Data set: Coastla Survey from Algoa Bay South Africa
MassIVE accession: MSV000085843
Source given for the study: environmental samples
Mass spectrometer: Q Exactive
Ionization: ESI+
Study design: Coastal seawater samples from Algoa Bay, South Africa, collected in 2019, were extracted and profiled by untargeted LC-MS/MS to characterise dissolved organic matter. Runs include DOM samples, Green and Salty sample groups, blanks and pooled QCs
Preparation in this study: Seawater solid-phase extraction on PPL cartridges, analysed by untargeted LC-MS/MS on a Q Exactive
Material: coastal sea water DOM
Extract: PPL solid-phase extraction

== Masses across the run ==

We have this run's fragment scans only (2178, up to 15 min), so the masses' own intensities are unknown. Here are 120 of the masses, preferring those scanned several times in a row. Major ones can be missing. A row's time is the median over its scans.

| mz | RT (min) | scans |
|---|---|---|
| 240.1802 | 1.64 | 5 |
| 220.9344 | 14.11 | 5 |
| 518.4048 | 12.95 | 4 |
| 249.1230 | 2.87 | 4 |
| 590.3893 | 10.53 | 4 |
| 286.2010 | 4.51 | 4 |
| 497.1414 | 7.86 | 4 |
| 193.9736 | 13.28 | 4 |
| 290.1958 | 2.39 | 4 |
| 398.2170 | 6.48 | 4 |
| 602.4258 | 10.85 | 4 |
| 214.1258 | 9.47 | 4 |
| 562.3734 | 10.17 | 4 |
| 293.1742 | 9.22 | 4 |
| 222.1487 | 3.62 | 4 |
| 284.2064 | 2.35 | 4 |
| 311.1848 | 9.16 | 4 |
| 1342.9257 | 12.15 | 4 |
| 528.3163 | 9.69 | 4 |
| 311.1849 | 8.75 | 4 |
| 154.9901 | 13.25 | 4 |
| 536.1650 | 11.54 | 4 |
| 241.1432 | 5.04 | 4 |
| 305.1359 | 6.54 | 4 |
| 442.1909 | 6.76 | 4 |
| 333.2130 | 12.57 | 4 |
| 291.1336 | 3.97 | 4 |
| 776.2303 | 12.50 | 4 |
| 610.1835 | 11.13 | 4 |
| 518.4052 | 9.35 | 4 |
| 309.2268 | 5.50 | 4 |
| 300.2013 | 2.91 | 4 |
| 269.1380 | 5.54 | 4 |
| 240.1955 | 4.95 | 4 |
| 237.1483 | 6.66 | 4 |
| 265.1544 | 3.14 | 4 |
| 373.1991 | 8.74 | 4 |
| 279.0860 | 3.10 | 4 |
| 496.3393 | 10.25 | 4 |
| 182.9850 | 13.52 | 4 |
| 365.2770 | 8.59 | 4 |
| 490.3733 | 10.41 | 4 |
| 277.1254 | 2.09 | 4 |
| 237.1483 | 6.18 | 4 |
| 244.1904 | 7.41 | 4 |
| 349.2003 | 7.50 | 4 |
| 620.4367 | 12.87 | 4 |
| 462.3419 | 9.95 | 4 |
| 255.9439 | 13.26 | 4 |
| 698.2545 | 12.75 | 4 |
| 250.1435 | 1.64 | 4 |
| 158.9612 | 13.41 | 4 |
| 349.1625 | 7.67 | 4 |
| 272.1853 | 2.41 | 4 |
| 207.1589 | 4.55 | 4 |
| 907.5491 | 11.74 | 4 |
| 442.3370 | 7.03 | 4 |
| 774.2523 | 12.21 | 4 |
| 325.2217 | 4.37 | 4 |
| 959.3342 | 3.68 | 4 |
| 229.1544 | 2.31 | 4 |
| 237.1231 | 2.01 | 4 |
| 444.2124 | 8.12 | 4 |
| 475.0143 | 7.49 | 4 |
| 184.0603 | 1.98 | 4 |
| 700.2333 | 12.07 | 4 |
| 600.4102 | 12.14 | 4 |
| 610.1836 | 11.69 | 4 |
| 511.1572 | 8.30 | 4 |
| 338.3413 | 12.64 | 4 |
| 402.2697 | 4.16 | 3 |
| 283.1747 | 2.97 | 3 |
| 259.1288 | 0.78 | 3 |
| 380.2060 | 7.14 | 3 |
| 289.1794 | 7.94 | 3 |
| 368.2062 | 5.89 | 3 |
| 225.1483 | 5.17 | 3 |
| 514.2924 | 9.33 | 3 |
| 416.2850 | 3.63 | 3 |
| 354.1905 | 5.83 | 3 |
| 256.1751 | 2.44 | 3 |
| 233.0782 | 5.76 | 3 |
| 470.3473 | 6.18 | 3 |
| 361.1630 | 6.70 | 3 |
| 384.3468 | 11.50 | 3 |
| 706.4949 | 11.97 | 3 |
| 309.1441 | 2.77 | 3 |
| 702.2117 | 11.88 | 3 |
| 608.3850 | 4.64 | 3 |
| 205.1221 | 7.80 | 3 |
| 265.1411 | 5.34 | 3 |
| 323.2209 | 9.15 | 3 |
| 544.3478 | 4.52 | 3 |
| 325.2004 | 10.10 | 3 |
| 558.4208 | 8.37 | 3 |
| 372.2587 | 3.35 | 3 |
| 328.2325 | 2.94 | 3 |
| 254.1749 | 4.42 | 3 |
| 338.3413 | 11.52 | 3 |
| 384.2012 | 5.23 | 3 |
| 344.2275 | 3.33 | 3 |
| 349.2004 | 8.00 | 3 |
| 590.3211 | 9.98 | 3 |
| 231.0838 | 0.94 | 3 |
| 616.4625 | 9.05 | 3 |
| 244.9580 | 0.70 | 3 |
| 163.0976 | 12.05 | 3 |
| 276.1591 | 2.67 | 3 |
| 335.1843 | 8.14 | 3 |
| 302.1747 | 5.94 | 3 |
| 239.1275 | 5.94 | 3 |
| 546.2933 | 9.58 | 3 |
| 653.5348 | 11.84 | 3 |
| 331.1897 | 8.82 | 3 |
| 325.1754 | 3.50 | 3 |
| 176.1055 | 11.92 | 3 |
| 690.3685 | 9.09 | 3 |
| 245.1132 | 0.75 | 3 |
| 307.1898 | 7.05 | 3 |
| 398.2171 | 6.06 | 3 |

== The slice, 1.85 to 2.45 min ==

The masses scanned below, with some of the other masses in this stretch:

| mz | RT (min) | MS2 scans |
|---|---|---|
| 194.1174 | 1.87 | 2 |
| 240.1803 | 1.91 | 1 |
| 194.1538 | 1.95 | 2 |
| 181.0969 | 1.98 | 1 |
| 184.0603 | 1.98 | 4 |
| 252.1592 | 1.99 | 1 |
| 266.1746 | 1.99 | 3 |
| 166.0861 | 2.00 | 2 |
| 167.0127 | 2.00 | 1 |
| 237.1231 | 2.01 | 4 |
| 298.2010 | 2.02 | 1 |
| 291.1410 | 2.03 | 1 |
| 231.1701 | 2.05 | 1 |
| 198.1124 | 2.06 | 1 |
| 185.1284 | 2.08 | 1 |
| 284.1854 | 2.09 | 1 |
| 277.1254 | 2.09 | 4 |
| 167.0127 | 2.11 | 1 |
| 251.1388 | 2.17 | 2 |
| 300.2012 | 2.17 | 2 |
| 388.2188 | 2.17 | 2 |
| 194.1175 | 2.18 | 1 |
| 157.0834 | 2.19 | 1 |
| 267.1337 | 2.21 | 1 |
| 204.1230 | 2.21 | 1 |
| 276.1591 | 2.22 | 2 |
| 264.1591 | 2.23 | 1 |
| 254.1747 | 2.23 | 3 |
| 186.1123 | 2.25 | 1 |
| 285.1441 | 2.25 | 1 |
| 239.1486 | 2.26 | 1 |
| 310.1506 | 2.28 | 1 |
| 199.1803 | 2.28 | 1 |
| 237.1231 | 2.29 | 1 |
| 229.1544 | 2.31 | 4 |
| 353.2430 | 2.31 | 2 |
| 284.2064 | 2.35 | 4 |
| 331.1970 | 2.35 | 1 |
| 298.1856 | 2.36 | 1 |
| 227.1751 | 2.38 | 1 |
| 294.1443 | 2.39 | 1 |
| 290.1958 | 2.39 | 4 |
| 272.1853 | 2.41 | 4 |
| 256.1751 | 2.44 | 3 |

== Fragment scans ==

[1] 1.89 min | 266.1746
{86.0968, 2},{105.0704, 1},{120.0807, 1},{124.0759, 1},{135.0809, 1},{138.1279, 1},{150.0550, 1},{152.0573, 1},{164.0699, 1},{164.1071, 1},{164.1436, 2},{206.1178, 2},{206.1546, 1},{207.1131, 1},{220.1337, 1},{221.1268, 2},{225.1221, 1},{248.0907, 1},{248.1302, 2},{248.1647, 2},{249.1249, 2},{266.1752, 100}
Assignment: C15H24NO3+; most likely C15H23NO3 as [M+H]+. No structure assigned. Confidence 0.91.
Candidates for C15H23NO3 [M+H]+, with the chance of each:
Etilefrine pivalate, CCNCC(O)c1cccc(OC(=O)C(C)(C)C)c1, p=11%
none of these, p=89%
Fragment ions:
86.0968 C5H12N+ (C10H12O3 lost)
105.0704 C8H9+ (C7H15NO3 lost)
120.0807 C8H10N+ (C7H14O3 lost)
124.0759 C7H10NO+ (C8H14O2 lost)
135.0809 C9H11O+ (C6H13NO2 lost)
138.1279 C9H16N+ (C6H8O3 lost)
150.0550 C8H8NO2+ (C7H16O lost)
164.1071 C10H14NO+ (C5H10O2 lost)
164.1436 C11H18N+ (C4H6O3 lost)
206.1178 C12H16NO2+ (C3H8O lost)
206.1546 C13H20NO+ (C2H4O2 lost)
220.1337 C13H18NO2+ (C2H6O lost)
248.1647 C15H22NO2+ (H2O lost)
266.1752 C15H24NO3+ (precursor)

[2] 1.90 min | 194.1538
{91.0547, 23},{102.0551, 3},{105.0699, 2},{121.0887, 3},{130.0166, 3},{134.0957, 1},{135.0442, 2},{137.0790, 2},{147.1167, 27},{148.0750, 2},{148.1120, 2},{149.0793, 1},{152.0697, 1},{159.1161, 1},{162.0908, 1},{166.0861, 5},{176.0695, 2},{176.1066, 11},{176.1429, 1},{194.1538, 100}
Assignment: C12H20NO+; most likely C12H19NO as [M+H]+. No structure assigned. Confidence 0.88.
Fragment ions:
91.0547 C7H7+ (C5H13NO lost)
105.0699 C8H9+ (C4H11NO lost)
121.0887 C8H11N+•
147.1167 C11H15+ (CH5NO lost)
148.1120 C10H14N+ (C2H6O lost)
176.1429 C12H18N+ (H2O lost)
194.1538 C12H20NO+ (precursor)

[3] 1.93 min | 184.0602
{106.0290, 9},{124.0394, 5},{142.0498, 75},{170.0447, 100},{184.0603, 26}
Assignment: Ion formula C8H10NO4+; adduct and structure open. Confidence 1.00. Likely class: Pyridines and derivatives.
Fragment ions:
106.0290 C6H4NO+ (C2H6O3 lost)
124.0394 C6H6NO2+ (C2H4O2 lost)
142.0498 C6H8NO3+ (C2H2O lost)
170.0447 C7H8NO4+ (CH2 lost)
184.0603 C8H10NO4+ (precursor)

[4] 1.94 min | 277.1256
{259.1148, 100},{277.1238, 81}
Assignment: Losses from the precursor: H2O to 259.1148. Candidate ion formulas, none certain: C16H21O2S+, score 0.85. The first would be C16H20O2S as [M+H]+. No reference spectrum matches.

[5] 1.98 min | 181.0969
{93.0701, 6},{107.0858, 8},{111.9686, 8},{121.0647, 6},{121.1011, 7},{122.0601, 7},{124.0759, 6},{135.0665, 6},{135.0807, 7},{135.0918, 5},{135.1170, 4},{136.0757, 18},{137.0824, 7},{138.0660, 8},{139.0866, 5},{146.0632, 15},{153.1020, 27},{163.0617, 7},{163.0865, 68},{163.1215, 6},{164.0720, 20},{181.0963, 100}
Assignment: Ion formula C9H13N2O2+; adduct and structure open. Confidence 1.00.
Fragment ions:
93.0701 C7H9+ (C2H4N2O2 lost)
107.0858 C8H11+ (CH2N2O2 lost)
121.0647 C8H9O+ (CH4N2O lost)
122.0601 C7H8NO+ (C2H5NO lost)
124.0759 C7H10NO+ (C2H3NO lost)
135.0918 C8H11N2+ (CH2O2 lost)
136.0757 C8H10NO+ (CH3NO lost)
139.0866 C7H11N2O+ (C2H2O lost)
153.1020 C8H13N2O+ (CO lost)
163.0865 C9H11N2O+ (H2O lost)
181.0963 C9H13N2O2+ (precursor)

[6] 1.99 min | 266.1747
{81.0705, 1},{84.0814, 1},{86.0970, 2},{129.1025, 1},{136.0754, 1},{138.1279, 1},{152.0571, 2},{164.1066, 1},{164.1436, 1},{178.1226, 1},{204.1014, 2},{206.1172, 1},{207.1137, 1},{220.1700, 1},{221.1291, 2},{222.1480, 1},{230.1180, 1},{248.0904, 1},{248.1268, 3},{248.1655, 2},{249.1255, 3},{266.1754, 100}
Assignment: C15H24NO3+; most likely C15H23NO3 as [M+H]+. No structure assigned. Confidence 0.88.
Candidates for C15H23NO3 [M+H]+, with the chance of each:
Etilefrine pivalate, CCNCC(O)c1cccc(OC(=O)C(C)(C)C)c1, p=10%
COc1cc(C(C)C)ccc1N(C)C(=O)C(C)(C)O, p=4%
COc1ccc(C(C)C)cc1N(C)C(=O)C(C)(C)O, p=4%
none of these, p=82%
Fragment ions:
81.0705 C6H9+ (C9H15NO3 lost)
84.0814 C5H10N+ (C10H14O3 lost)
86.0970 C5H12N+ (C10H12O3 lost)
136.0754 C8H10NO+ (C7H14O2 lost)
138.1279 C9H16N+ (C6H8O3 lost)
164.1066 C10H14NO+ (C5H10O2 lost)
164.1436 C11H18N+ (C4H6O3 lost)
178.1226 C11H16NO+ (C4H8O2 lost)
204.1014 C12H14NO2+
206.1172 C12H16NO2+ (C3H8O lost)
220.1700 C14H22NO+ (CH2O2 lost)
248.1655 C15H22NO2+ (H2O lost)
266.1754 C15H24NO3+ (precursor)

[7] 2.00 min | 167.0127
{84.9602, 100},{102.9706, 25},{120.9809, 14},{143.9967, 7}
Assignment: Likely inorganic or metal-containing ion. Confidence 0.80.

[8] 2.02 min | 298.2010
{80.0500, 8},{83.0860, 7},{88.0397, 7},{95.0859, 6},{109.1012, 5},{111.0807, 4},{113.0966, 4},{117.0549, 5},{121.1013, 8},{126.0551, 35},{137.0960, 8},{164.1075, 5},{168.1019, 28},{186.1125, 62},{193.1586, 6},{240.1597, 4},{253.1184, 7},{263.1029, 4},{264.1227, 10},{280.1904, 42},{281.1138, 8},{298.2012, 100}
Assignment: Ion formula C16H28NO4+; adduct and structure open. Confidence 1.00.
Fragment ions:
80.0500 C5H6N+
83.0860 C6H11+
88.0397 C3H6NO2+
95.0859 C7H11+
109.1012 C8H13+ (C8H15NO4 lost)
111.0807 C7H11O+ (C9H17NO3 lost)
113.0966 C7H13O+ (C9H15NO3 lost)
117.0549 C5H9O3+ (C11H19NO lost)
121.1013 C9H13+ (C7H15NO4 lost)
126.0551 C6H8NO2+ (C10H20O2 lost)
137.0960 C9H13O+ (C7H15NO3 lost)
164.1075 C10H14NO+ (C6H14O3 lost)
168.1019 C9H14NO2+ (C7H14O2 lost)
186.1125 C9H16NO3+ (C7H12O lost)
193.1586 C13H21O+ (C3H7NO3 lost)
240.1597 C13H22NO3+ (C3H6O lost)
280.1904 C16H26NO3+ (H2O lost)
298.2012 C16H28NO4+ (precursor)

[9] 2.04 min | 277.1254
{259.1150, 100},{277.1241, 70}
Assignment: Losses from the precursor: H2O to 259.1150. Candidate ion formulas, none certain: C16H21O2S+, score 0.88. The first would be C16H20O2S as [M+H]+. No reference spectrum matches.

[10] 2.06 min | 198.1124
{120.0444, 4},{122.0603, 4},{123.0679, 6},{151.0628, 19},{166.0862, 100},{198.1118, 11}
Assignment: Ion formula C10H16NO3+; adduct and structure open. Confidence 1.00.
Fragment ions:
120.0444 C7H6NO+
122.0603 C7H8NO+ (C3H8O2 lost)
151.0628 C8H9NO2+•
166.0862 C9H12NO2+ (CH4O lost)
198.1118 C10H16NO3+ (precursor)

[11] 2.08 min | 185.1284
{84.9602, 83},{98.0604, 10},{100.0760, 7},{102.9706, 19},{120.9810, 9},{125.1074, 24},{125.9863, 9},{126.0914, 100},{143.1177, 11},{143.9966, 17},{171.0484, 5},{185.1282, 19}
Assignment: C9H17N2O2+; most likely C9H16N2O2 as [M+H]+. No structure assigned. Confidence 0.92.
Candidates for C9H16N2O2 [M+H]+, with the chance of each:
N-[3-(2-oxopyrrolidin-1-yl)propyl]acetamide, CC(=O)NCCCN1CCCC1=O, p=49%
none of these, p=51%
Fragment ions:
98.0604 C5H8NO+ (C4H9NO lost)
100.0760 C5H10NO+ (C4H7NO lost)
125.1074 C7H13N2+ (C2H4O2 lost)
126.0914 C7H12NO+ (C2H5NO lost)
143.1177 C7H15N2O+ (C2H2O lost)
185.1282 C9H17N2O2+ (precursor)

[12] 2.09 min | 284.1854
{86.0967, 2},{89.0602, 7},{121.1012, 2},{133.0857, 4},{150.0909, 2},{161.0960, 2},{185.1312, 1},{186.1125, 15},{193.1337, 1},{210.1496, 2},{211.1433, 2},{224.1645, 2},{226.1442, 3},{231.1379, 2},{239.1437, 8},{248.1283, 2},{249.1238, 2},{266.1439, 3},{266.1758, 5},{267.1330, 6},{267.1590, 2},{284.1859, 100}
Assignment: Ion formula C15H26NO4+; adduct and structure open. Confidence 0.98.
Fragment ions:
86.0967 C5H12N+ (C10H14O4 lost)
121.1012 C9H13+ (C6H13NO4 lost)
150.0909 C9H12NO+ (C6H14O3 lost)
186.1125 C9H16NO3+ (C6H10O lost)
210.1496 C12H20NO2+ (C3H6O2 lost)
224.1645 C13H22NO2+ (C2H4O2 lost)
226.1442 C12H20NO3+ (C3H6O lost)
231.1379 C15H19O2+ (2 H2O + NH3 lost)
266.1758 C15H24NO3+ (H2O lost)
267.1590 C15H23O4+ (NH3 lost)
284.1859 C15H26NO4+ (precursor)

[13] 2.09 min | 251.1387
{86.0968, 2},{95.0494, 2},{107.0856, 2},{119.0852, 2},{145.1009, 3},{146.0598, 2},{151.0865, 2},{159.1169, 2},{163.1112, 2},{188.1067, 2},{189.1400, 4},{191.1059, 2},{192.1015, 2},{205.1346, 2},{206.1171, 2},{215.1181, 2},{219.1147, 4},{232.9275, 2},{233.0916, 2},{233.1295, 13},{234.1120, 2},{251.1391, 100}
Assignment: Ion formula C13H19N2O3+; adduct and structure open. Confidence 0.98.
Fragment ions:
86.0968 C5H12N+ (C8H7NO3 lost)
95.0494 C6H7O+ (C7H12N2O2 lost)
107.0856 C8H11+ (C5H8N2O3 lost)
119.0852 C9H11+ (C4H8N2O3 lost)
145.1009 C11H13+ (C2H6N2O3 lost)
146.0598 C9H8NO+ (C4H11NO2 lost)
151.0865 C8H11N2O+ (C5H8O2 lost)
159.1169 C12H15+ (CH4N2O3 lost)
163.1112 C11H15O+ (C2H4N2O2 lost)
188.1067 C12H14NO+ (CH5NO2 lost)
189.1400 C12H17N2+ (CH2O3 lost)
192.1015 C11H14NO2+ (C2H5NO lost)
205.1346 C12H17N2O+ (CH2O2 lost)
206.1171 C12H16NO2+ (CH3NO lost)
215.1181 C13H15N2O+ (2 H2O lost)
233.1295 C13H17N2O2+ (H2O lost)
251.1391 C13H19N2O3+ (precursor)

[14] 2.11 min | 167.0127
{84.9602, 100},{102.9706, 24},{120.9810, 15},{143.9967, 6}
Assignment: Likely inorganic or metal-containing ion. Confidence 0.80.

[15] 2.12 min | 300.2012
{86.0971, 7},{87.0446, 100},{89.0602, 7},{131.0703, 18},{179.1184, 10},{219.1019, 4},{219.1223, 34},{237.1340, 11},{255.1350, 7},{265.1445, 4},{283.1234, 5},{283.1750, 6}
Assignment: [M+NH4]+ of C12H26O7; a weak lead is Hexaethylene glycol, OCCOCCOCCOCCOCCOCCO or something close to it. Confidence 0.58.
Candidates for C12H26O7 [M+NH4]+, with the chance of each:
Hexaethylene glycol, OCCOCCOCCOCCOCCOCCO, p=29%
none of these, p=71%
Fragment ions:
87.0446 C4H7O2+
89.0602 C4H9O2+
131.0703 C6H11O3+
219.1223 C10H19O5+
237.1340 C10H21O6+
283.1750 C12H27O7+ (NH3 lost)

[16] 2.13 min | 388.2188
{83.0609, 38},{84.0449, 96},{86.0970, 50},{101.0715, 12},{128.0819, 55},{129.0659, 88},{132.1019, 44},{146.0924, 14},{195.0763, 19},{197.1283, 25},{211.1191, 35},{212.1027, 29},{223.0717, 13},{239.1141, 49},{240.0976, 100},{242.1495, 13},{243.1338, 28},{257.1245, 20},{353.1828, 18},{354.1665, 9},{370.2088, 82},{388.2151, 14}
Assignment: C16H30N5O6+; most likely C16H29N5O6 as [M+H]+. No structure assigned. Confidence 1.00.
Candidates for C16H29N5O6 [M+H]+, with the chance of each:
Gln-Gln-Leu, CC(C)CC(NC(=O)C(CCC(N)=O)NC(=O)C(N)CCC(N)=O)C(=O)O, p=28%
Gln-Gln-Ile, CCC(C)C(NC(=O)C(CCC(N)=O)NC(=O)C(N)CCC(N)=O)C(=O)O, p=15%
none of these, p=57%
Fragment ions:
83.0609 C4H7N2+
84.0449 C4H6NO+
86.0970 C5H12N+
101.0715 C4H9N2O+
128.0819 C5H10N3O+
129.0659 C5H9N2O2+
132.1019 C6H14NO2+
146.0924 C5H12N3O2+
195.0763 C9H11N2O3+ (C7H19N3O3 lost)
197.1283 C10H17N2O2+ (C6H13N3O4 lost)
212.1027 C9H14N3O3+ (C7H16N2O3 lost)
239.1141 C10H15N4O3+ (C6H15NO3 lost)
240.0976 C10H14N3O4+ (C6H16N2O2 lost)
242.1495 C11H20N3O3+ (C5H10N2O3 lost)
243.1338 C11H19N2O4+ (C5H11N3O2 lost)
257.1245 C10H17N4O4+ (C6H13NO2 lost)
353.1828 C16H25N4O5+ (H2O + NH3 lost)
370.2088 C16H28N5O5+ (H2O lost)

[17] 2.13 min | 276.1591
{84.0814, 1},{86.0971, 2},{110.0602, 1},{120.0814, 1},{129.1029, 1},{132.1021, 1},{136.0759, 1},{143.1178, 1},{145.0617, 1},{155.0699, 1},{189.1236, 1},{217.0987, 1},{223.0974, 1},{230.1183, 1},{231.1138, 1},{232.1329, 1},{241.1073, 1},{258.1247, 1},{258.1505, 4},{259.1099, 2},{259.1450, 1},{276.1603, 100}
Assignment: Ion formula C16H22NO3+; adduct and structure open. Confidence 0.94.
Fragment ions:
84.0814 C5H10N+ (C11H12O3 lost)
86.0971 C5H12N+ (C11H10O3 lost)
110.0602 C6H8NO+ (C10H14O2 lost)
120.0814 C8H10N+ (C8H12O3 lost)
132.1021 C6H14NO2+ (C10H8O lost)
136.0759 C8H10NO+ (C8H12O2 lost)
155.0699 C8H11O3+ (C8H11N lost)
230.1183 C14H16NO2+ (C2H6O lost)
232.1329 C14H18NO2+ (C2H4O lost)
258.1247 C16H18O3+•
276.1603 C16H22NO3+ (precursor)

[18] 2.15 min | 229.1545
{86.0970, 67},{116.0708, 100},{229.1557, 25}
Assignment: [M+H]+ of C11H20N2O3; a weak lead is H-Ile-Pro-OH, CCC(C)C(N)C(=O)N1CCCC1C(=O)O or something close to it. Confidence 0.51. Likely class: Carboxylic acids and derivatives.
Candidates for C11H20N2O3 [M+H]+, with the chance of each:
H-Ile-Pro-OH, CCC(C)C(N)C(=O)N1CCCC1C(=O)O, p=18%
Leucylproline, CC(C)CC(N)C(=O)N1CCCC1C(=O)O, p=14%
none of these, p=68%
Fragment ions:
86.0970 C5H12N+ (C6H9NO3 lost)
116.0708 C5H10NO2+ (C6H11NO lost)
229.1557 C11H21N2O3+ (precursor)

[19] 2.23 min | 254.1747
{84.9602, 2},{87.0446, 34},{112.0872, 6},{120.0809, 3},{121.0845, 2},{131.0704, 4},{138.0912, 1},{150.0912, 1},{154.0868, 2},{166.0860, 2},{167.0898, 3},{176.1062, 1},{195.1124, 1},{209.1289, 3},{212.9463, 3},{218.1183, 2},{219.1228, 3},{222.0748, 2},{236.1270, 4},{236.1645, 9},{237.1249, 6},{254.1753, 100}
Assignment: Ion formula C14H24NO3+; adduct and structure open. Confidence 0.98.
Fragment ions:
87.0446 C4H7O2+ (C10H17NO lost)
120.0809 C8H10N+ (C6H14O3 lost)
131.0704 C6H11O3+ (C8H13N lost)
138.0912 C8H12NO+ (C6H12O2 lost)
150.0912 C9H12NO+ (C5H12O2 lost)
154.0868 C8H12NO2+ (C6H12O lost)
166.0860 C9H12NO2+ (C5H12O lost)
236.1645 C14H22NO2+ (H2O lost)
254.1753 C14H24NO3+ (precursor)

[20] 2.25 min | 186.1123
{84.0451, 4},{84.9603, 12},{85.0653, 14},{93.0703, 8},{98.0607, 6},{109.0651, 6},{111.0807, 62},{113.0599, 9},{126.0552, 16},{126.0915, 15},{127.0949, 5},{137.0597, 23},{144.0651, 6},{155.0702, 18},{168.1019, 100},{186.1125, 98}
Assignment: Ion formula C9H16NO3+; adduct and structure open. Confidence 1.00.
Fragment ions:
84.0451 C4H6NO+ (C5H10O2 lost)
85.0653 C5H9O+ (C4H7NO2 lost)
93.0703 C7H9+ (C2H7NO3 lost)
98.0607 C5H8NO+ (C4H8O2 lost)
109.0651 C7H9O+ (C2H7NO2 lost)
111.0807 C7H11O+ (C2H5NO2 lost)
113.0599 C6H9O2+ (C3H7NO lost)
126.0552 C6H8NO2+ (C3H8O lost)
126.0915 C7H12NO+ (C2H4O2 lost)
137.0597 C8H9O2+
144.0651 C6H10NO3+ (C3H6 lost)
155.0702 C8H11O3+ (CH5N lost)
168.1019 C9H14NO2+ (H2O lost)
186.1125 C9H16NO3+ (precursor)

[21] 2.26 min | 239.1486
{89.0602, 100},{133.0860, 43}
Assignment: Ion formula C10H23O6+; adduct and structure open. Confidence 1.00. Likely class: Organooxygen compounds. Possibly formed in the source.
Fragment ions:
89.0602 C4H9O2+ (C6H14O4 lost)
133.0860 C6H13O3+ (C4H10O3 lost)

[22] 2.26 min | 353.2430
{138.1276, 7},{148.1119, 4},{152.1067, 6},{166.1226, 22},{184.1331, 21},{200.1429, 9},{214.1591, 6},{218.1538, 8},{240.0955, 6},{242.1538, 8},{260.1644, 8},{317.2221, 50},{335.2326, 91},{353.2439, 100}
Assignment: C19H33N2O4+; most likely C19H32N2O4 as [M+H]+. No structure assigned. Confidence 0.85.
Fragment ions:
138.1276 C9H16N+
148.1119 C10H14N+
152.1067 C9H14NO+
166.1226 C10H16NO+ (C9H17NO3 lost)
184.1331 C10H18NO2+ (C9H15NO2 lost)
218.1538 C14H20NO+ (C5H13NO3 lost)
242.1538 C16H20NO+
260.1644 C16H22NO2+
317.2221 C19H29N2O2+ (2 H2O lost)
335.2326 C19H31N2O3+ (H2O lost)
353.2439 C19H33N2O4+ (precursor)

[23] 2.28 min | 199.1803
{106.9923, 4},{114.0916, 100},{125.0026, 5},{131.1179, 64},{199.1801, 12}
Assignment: C11H23N2O+; most likely C11H22N2O as [M+H]+. No structure assigned. Confidence 0.94.
Candidates for C11H22N2O [M+H]+, with the chance of each:
CC(=O)NCCCCNC1CCCC1, p=16%
none of these, p=84%
Fragment ions:
114.0916 C6H12NO+ (C5H11N lost)
131.1179 C6H15N2O+ (C5H8 lost)
199.1801 C11H23N2O+ (precursor)

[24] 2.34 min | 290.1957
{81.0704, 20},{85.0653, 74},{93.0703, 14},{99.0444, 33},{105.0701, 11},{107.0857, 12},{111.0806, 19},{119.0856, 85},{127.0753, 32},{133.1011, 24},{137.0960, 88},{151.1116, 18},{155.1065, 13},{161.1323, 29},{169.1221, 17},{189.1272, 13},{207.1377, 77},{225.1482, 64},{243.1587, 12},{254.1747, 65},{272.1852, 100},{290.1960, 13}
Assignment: Ion formula C14H28NO5+; adduct and structure open. Confidence 0.99.
Fragment ions:
81.0704 C6H9+
85.0653 C5H9O+
93.0703 C7H9+
99.0444 C5H7O2+ (C9H21NO3 lost)
105.0701 C8H9+
107.0857 C8H11+
111.0806 C7H11O+ (C7H17NO4 lost)
119.0856 C9H11+
127.0753 C7H11O2+ (C7H17NO3 lost)
133.1011 C10H13+
137.0960 C9H13O+
151.1116 C10H15O+
155.1065 C9H15O2+ (C5H13NO3 lost)
161.1323 C12H17+
169.1221 C10H17O2+ (C4H11NO3 lost)
189.1272 C13H17O+
207.1377 C13H19O2+
225.1482 C13H21O3+
243.1587 C13H23O4+ (CH5NO lost)
254.1747 C14H24NO3+ (2 H2O lost)
290.1960 C14H28NO5+ (precursor)

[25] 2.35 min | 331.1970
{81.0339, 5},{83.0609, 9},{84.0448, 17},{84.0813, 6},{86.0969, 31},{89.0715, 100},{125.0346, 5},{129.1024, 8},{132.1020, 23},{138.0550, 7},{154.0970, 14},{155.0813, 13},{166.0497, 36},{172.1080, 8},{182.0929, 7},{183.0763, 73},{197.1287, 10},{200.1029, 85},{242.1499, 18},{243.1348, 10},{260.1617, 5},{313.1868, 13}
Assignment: C14H27N4O5+; most likely C14H26N4O5 as [M+H]+. No structure assigned. Confidence 0.98. Likely class: Polypeptides.
Fragment ions:
81.0339 C5H5O+
83.0609 C4H7N2+
84.0448 C4H6NO+
84.0813 C5H10N+
86.0969 C5H12N+
89.0715 C3H9N2O+
125.0346 C5H5N2O2+
129.1024 C6H13N2O+
132.1020 C6H14NO2+ (C8H13N3O3 lost)
138.0550 C7H8NO2+ (C7H19N3O3 lost)
154.0970 C7H12N3O+ (C7H15NO4 lost)
155.0813 C7H11N2O2+ (C7H16N2O3 lost)
166.0497 C8H8NO3+
172.1080 C7H14N3O2+ (C7H13NO3 lost)
182.0929 C8H12N3O2+ (C6H15NO3 lost)
183.0763 C8H11N2O3+ (C6H16N2O2 lost)
197.1287 C10H17N2O2+ (C4H10N2O3 lost)
200.1029 C8H14N3O3+ (C6H13NO2 lost)
242.1499 C11H20N3O3+ (C3H7NO2 lost)
243.1348 C11H19N2O4+ (C3H8N2O lost)
260.1617 C11H22N3O4+ (C3H5NO lost)
313.1868 C14H25N4O4+ (H2O lost)

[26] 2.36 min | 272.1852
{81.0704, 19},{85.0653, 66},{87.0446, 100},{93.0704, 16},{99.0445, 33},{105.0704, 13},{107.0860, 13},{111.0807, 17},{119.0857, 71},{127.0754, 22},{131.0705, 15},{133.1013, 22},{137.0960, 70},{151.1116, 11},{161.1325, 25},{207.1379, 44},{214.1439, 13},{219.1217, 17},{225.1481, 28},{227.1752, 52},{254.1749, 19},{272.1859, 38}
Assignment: Tentative composition C14H26NO4+. Confidence 0.82.
Fragment ions:
81.0704 C6H9+ (C8H17NO4 lost)
85.0653 C5H9O+ (C9H17NO3 lost)
87.0446 C4H7O2+ (C10H19NO2 lost)
93.0704 C7H9+ (C7H17NO4 lost)
99.0445 C5H7O2+ (C9H19NO2 lost)
105.0704 C8H9+
107.0860 C8H11+ (C6H15NO4 lost)
111.0807 C7H11O+ (C7H15NO3 lost)
119.0857 C9H11+
127.0754 C7H11O2+ (C7H15NO2 lost)
131.0705 C6H11O3+ (C8H15NO lost)
133.1013 C10H13+
137.0960 C9H13O+ (C5H13NO3 lost)
151.1116 C10H15O+ (C4H11NO3 lost)
161.1325 C12H17+
207.1379 C13H19O2+
214.1439 C11H20NO3+ (C3H6O lost)
225.1481 C13H21O3+ (CH5NO lost)
254.1749 C14H24NO3+ (H2O lost)
272.1859 C14H26NO4+ (precursor)

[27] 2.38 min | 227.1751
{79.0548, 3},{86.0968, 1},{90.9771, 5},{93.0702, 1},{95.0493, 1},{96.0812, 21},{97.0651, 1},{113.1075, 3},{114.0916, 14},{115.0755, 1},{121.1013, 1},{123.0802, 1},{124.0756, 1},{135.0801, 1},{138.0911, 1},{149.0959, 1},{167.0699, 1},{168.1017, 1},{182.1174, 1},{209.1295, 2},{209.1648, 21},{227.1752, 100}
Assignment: Ion formula C12H23N2O2+; adduct and structure open. Confidence 1.00.
Fragment ions:
79.0548 C6H7+ (C6H16N2O2 lost)
86.0968 C5H12N+ (C7H11NO2 lost)
93.0702 C7H9+ (C5H14N2O2 lost)
95.0493 C6H7O+ (C6H16N2O lost)
96.0812 C6H10N+ (C6H13NO2 lost)
97.0651 C6H9O+ (C6H14N2O lost)
113.1075 C6H13N2+ (C6H10O2 lost)
114.0916 C6H12NO+ (C6H11NO lost)
115.0755 C6H11O2+ (C6H12N2 lost)
121.1013 C9H13+ (C3H10N2O2 lost)
123.0802 C8H11O+ (C4H12N2O lost)
124.0756 C7H10NO+ (C5H13NO lost)
135.0801 C9H11O+
138.0911 C8H12NO+ (C4H11NO lost)
149.0959 C10H13O+
168.1017 C9H14NO2+ (C3H9N lost)
182.1174 C10H16NO2+ (C2H7N lost)
209.1648 C12H21N2O+ (H2O lost)
227.1752 C12H23N2O2+ (precursor)

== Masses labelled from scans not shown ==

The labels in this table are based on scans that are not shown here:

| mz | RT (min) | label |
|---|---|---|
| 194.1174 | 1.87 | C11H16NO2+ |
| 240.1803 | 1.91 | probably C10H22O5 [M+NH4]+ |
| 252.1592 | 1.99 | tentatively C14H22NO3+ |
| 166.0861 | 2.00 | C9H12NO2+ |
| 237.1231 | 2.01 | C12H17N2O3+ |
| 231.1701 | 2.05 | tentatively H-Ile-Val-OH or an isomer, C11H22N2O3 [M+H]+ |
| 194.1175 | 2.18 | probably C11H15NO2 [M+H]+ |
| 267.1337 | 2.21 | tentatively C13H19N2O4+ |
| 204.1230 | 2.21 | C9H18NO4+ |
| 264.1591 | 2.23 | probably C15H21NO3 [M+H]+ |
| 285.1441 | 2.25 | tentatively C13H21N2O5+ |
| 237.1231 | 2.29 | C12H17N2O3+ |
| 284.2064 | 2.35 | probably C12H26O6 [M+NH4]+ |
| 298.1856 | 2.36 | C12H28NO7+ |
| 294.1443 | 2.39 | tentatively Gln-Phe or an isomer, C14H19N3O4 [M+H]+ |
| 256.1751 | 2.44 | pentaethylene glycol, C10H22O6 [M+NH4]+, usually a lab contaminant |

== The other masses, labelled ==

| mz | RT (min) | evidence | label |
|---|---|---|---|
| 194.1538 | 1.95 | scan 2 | probably C12H19NO [M+H]+ |
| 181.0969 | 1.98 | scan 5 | C9H13N2O2+ |
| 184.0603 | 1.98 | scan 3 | C8H10NO4+ |
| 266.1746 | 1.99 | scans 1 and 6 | probably C15H23NO3 [M+H]+ |
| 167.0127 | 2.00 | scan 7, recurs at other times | probably an inorganic or metal-containing ion (perhaps background, or a peak's tail) |
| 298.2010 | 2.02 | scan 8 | C16H28NO4+ |
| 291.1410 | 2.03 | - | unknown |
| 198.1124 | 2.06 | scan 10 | C10H16NO3+ |
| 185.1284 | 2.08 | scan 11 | probably C9H16N2O2 [M+H]+ |
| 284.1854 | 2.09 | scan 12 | C15H26NO4+ |
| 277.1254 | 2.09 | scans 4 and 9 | unknown |
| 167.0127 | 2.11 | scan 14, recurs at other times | probably an inorganic or metal-containing ion (perhaps background, or a peak's tail) |
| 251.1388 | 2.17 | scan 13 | C13H19N2O3+ |
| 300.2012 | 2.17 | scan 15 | tentatively Hexaethylene glycol or an isomer, C12H26O7 [M+NH4]+, usually a lab contaminant |
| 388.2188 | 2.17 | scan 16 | probably C16H29N5O6 [M+H]+ |
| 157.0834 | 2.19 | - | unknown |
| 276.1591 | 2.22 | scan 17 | C16H22NO3+ |
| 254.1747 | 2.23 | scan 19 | C14H24NO3+ |
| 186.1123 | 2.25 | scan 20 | C9H16NO3+ |
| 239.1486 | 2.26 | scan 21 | C10H23O6+ |
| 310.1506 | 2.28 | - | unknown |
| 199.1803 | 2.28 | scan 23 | probably C11H22N2O [M+H]+ |
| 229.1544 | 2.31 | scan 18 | tentatively H-Ile-Pro-OH or an isomer, C11H20N2O3 [M+H]+ |
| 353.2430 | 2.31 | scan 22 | probably C19H32N2O4 [M+H]+ |
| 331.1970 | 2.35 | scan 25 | probably C14H26N4O5 [M+H]+ |
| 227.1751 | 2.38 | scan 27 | C12H23N2O2+ |
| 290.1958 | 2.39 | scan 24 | C14H28NO5+ |
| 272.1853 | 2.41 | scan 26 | tentatively C14H26NO4+ |